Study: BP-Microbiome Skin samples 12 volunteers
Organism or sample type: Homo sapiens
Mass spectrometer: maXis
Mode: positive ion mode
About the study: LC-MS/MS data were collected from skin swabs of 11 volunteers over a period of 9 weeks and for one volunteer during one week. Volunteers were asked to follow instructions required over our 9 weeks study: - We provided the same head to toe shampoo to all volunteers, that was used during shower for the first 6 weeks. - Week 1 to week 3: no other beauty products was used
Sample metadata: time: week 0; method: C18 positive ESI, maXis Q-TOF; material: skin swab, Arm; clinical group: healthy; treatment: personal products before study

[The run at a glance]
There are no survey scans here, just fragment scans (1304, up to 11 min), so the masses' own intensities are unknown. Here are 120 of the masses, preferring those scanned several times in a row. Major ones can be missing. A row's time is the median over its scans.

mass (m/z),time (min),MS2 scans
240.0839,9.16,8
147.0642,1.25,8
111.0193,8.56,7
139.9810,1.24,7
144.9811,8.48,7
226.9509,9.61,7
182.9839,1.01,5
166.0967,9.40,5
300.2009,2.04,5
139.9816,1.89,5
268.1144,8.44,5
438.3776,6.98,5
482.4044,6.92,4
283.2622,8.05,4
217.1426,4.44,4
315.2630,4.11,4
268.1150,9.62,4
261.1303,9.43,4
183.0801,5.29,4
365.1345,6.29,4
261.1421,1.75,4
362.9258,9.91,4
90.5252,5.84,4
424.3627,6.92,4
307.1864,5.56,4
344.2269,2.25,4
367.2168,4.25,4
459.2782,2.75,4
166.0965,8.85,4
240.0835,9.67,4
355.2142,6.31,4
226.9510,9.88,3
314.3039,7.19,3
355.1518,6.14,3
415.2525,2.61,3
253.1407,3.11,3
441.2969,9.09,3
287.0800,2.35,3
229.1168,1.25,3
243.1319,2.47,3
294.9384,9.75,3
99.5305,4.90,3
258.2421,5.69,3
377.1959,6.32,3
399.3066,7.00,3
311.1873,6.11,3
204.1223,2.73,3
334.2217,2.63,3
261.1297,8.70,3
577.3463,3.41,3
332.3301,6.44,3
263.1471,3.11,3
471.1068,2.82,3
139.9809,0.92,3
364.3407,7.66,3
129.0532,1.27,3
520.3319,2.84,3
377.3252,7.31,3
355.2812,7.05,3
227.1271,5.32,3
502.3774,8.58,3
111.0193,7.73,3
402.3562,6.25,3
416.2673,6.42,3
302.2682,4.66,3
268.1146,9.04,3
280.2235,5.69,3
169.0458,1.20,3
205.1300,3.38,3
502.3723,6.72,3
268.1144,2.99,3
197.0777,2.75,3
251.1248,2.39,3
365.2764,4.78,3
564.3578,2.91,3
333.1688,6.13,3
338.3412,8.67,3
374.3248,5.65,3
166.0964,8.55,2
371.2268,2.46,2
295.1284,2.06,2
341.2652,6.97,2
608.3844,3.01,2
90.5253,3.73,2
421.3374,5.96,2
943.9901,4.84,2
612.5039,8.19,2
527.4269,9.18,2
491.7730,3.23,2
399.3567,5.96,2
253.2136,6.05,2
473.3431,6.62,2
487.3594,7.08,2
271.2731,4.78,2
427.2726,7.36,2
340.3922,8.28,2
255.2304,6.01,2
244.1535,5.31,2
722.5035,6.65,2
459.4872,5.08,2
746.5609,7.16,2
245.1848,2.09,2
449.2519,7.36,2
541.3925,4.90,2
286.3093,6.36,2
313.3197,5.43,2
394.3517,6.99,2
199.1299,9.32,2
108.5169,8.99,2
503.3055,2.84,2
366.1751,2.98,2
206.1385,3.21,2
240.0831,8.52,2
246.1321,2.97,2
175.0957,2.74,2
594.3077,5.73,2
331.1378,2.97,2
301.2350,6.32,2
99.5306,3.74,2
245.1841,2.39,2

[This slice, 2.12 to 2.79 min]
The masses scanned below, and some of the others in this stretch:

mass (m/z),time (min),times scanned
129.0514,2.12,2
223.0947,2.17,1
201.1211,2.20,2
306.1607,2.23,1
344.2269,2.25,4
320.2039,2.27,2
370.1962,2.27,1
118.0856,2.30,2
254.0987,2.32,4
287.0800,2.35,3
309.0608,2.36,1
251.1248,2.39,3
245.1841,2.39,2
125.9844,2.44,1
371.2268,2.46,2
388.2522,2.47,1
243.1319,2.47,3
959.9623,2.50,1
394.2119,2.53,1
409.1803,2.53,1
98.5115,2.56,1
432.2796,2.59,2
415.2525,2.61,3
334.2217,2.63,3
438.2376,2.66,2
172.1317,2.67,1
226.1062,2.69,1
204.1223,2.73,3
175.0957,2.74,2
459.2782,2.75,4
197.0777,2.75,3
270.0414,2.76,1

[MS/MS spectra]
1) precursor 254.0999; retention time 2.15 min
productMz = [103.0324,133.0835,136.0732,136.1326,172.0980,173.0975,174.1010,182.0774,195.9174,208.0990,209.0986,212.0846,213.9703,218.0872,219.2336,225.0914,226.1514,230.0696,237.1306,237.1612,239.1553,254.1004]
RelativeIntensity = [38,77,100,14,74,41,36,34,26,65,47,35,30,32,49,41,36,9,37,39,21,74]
Composition C12H16NO5+; not identified further. A better scan would help confirm this. Much of the strong signal is not assigned to this ion.

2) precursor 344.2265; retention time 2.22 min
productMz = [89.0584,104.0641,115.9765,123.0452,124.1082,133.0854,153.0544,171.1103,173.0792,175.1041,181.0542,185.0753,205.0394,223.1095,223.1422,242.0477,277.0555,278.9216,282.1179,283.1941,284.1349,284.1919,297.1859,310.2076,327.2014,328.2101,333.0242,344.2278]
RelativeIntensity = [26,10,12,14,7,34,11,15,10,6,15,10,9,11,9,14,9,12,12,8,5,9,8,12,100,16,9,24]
[M+NH4]+ of C14H30O8, probably heptaethylene glycol, OCCOCCOCCOCCOCCOCCOCCO. Likely class: Organooxygen compounds. A better scan would help confirm this.
Ranked candidates for C14H30O8 [M+NH4]+: heptaethylene glycol, OCCOCCOCCOCCOCCOCCOCCO 0.89 | other 0.11
Peak formulas, by exact mass: 89.0584 = C4H9O2+ from *CCOCCO | 123.0452 = C7H7O2+ | 133.0854 = C6H13O3+ from *CCOCCOCCO | 153.0544 = C8H9O3+ | 173.0792 = C8H13O4+ | 327.2014 = C14H31O8+ | 344.2278 = C14H34NO8+ precursor

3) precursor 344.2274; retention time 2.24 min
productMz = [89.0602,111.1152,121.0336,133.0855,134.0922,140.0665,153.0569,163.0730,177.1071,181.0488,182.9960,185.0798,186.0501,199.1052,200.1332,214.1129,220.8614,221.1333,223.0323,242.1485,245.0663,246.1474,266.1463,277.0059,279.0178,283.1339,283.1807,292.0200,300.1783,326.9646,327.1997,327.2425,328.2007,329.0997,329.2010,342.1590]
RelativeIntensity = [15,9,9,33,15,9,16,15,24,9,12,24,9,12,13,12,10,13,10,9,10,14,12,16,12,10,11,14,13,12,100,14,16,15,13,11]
Composition C14H34NO8+; not identified further. A better scan would help confirm this.

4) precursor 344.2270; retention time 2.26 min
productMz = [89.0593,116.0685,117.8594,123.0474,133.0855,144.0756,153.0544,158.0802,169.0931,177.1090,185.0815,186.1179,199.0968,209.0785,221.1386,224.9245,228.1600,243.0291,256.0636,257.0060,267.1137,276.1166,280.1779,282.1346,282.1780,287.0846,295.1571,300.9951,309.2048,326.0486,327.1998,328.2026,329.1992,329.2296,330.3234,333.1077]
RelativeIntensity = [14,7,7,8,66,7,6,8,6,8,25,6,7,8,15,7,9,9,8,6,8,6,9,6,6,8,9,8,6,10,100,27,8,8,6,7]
Best structure, with high confidence: heptaethylene glycol, OCCOCCOCCOCCOCCOCCOCCO (C14H30O8, [M+NH4]+). Likely class: Organooxygen compounds. A better scan would help confirm this.
Ranked candidates for C14H30O8 [M+NH4]+: heptaethylene glycol, OCCOCCOCCOCCOCCOCCOCCO 0.91 | other 0.09
Peak formulas, by exact mass: 89.0593 = C4H9O2+ from *CCOCCO | 133.0855 = C6H13O3+ from *CCOCCOCCO | 153.0544 = C8H9O3+ | 158.0802 = C7H12NO3+ | 185.0815 = C9H13O4+ | 228.1600 = C12H22NO3+ | 327.1998 = C14H31O8+

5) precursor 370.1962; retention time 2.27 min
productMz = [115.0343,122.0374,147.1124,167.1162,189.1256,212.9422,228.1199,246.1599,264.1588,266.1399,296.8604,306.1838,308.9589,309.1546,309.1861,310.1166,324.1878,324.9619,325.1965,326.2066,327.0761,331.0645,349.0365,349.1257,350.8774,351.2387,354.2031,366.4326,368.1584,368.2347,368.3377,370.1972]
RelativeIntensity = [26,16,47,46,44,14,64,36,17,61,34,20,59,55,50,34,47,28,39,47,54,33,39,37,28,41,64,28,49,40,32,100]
Mass differences fit CO2 to 326.2066, C8H13NO5 to 167.1162. Ranked ion formulas (unconfirmed): C17H28N3O6+, score 0.21. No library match.

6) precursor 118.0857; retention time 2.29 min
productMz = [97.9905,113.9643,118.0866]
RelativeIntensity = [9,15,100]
Composition C5H12NO2+; not identified further. A better scan would help confirm this.

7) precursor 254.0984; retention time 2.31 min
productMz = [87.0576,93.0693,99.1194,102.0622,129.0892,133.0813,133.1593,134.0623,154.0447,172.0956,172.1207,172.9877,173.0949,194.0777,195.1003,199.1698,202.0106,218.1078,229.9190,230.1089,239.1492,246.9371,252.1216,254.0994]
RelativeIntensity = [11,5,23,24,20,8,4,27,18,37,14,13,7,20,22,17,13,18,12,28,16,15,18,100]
Best ion formula, uncertain: C10H17NNaO5+. Another ion of the same compound would help confirm this. Much of the strong signal is not assigned to this ion.

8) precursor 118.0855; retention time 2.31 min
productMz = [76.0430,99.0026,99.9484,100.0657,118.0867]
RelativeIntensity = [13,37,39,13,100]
Best ion formula, uncertain: C5H12NO2+. A better scan would help confirm this.

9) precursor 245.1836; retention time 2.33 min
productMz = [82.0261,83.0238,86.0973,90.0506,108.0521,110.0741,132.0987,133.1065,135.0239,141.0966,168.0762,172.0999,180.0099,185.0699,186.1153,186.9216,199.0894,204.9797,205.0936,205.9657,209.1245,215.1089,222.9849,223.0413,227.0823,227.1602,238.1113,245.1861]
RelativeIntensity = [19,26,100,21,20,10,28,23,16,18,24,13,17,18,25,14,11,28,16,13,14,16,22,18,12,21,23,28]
Composition C12H25N2O3+; not identified further. A better scan would help confirm this. Much of the strong signal is not assigned to this ion.

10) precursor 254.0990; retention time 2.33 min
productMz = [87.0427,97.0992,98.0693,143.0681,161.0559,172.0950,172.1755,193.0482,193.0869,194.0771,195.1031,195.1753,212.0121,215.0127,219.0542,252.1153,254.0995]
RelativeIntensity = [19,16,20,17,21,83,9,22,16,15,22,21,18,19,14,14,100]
Best ion formula, uncertain: C10H17NNaO5+. Another ion of the same compound would help confirm this.
Peak formulas, by exact mass: 87.0427 = C4H7O2+ | 143.0681 = C5H12NaO3+ | 161.0559 = C8H10NaO2+ | 172.0950 = C6H15NNaO3+ | 193.0482 = C8H10NaO4+ | 194.0771 = C8H13NNaO3+ | 254.0995 = C10H17NNaO5+ precursor

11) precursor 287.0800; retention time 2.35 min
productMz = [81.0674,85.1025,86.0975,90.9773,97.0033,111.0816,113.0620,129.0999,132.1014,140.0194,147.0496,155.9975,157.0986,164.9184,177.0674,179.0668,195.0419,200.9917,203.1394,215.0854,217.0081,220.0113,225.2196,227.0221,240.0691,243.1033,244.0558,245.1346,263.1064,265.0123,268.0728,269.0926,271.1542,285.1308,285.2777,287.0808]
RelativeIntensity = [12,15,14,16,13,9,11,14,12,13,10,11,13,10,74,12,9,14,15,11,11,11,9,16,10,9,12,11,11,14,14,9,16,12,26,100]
Low-mass fragments fit 111.0816 C7H11O+, 86.0975 C5H12N+, 85.1025 C6H13+. Often a marker: 86.0975 (leucine or isoleucine immonium); isomers are possible. No formula scored well. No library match.

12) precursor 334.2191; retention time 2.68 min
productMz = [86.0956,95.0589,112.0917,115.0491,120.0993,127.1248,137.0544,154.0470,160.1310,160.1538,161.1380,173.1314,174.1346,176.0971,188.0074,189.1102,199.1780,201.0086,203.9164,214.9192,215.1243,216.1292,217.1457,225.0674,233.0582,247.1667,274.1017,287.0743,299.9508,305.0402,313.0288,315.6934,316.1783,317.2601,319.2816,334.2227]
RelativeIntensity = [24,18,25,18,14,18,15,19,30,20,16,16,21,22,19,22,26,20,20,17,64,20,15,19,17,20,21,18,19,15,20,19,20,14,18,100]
Low-mass fragments fit 115.0491 C4H7N2O2+, 86.0956 C5H12N+. Often a marker: 86.0956 (leucine or isoleucine immonium); isomers are possible. No formula scored well. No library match.

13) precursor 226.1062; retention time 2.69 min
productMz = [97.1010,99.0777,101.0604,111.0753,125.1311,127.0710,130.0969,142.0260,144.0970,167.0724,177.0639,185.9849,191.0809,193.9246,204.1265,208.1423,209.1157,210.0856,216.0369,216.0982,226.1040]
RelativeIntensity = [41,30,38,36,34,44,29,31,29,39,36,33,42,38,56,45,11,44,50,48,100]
Best ion formula, uncertain: C9H17NNaO4+. Another ion of the same compound would help confirm this. Much of the strong signal is not assigned to this ion.

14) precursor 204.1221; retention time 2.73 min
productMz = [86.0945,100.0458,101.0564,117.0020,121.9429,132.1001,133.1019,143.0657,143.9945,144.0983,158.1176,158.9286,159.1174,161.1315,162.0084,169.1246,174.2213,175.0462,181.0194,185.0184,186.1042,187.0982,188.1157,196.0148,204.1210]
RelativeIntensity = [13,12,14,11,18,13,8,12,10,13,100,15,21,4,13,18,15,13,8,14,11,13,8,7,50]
Best ion formula, uncertain: C9H18NO4+. Much of the strong signal is not assigned to this ion.

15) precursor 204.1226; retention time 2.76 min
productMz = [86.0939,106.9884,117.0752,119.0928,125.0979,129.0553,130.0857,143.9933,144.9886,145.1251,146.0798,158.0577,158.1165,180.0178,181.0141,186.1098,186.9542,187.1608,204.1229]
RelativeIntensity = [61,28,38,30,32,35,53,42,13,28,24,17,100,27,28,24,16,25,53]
Best ion formula, uncertain: C9H18NO4+.

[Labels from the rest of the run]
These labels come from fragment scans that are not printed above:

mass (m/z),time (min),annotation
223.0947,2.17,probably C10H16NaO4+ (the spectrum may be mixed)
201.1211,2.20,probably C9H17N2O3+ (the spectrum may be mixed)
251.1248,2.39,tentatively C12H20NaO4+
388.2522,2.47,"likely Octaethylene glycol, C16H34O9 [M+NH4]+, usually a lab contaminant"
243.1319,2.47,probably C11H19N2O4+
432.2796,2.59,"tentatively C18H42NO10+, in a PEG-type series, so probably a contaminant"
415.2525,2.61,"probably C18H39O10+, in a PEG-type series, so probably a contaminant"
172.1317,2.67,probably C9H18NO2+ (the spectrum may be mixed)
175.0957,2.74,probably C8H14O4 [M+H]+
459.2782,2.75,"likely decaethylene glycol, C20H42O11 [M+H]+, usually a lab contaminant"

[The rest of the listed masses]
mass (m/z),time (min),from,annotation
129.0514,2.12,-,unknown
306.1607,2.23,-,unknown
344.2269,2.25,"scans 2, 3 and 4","likely heptaethylene glycol, C14H30O8 [M+NH4]+, usually a lab contaminant"
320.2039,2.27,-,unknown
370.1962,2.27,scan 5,unknown
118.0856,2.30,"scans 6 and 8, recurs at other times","probably C5H12NO2+ (perhaps background, or a peak's tail)"
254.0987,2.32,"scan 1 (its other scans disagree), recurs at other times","probably C12H16NO5+ (the spectrum may be mixed) (perhaps background, or a peak's tail)"
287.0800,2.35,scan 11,unknown
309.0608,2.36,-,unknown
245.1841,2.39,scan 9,probably C12H25N2O3+ (the spectrum may be mixed)
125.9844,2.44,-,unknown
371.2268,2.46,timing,"probably [M+H]+ of the molecule that gives 388.2522 (likely Octaethylene glycol), usually a lab contaminant"
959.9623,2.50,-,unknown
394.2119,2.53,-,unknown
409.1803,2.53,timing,"probably [M+K]+ of the molecule that gives 388.2522 (likely Octaethylene glycol), usually a lab contaminant"
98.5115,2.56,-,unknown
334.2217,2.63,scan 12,unknown
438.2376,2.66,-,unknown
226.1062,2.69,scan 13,tentatively C9H17NNaO4+ (the spectrum may be mixed)
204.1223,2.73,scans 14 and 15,tentatively C9H18NO4+ (the spectrum may be mixed)
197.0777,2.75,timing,probably [M+Na]+ of the molecule that gives 175.0957 (C8H14O4)
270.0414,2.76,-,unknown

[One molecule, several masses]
- At 2.47 min, 3 masses probably come from one molecule, likely Octaethylene glycol (C16H34O9), usually a lab contaminant: 388.2522 [M+NH4]+, 371.2268 [M+H]+ and 409.1803 [M+K]+.
- At 2.74 min, 2 masses probably come from one molecule, C8H14O4: 175.0957 [M+H]+ and 197.0777 [M+Na]+.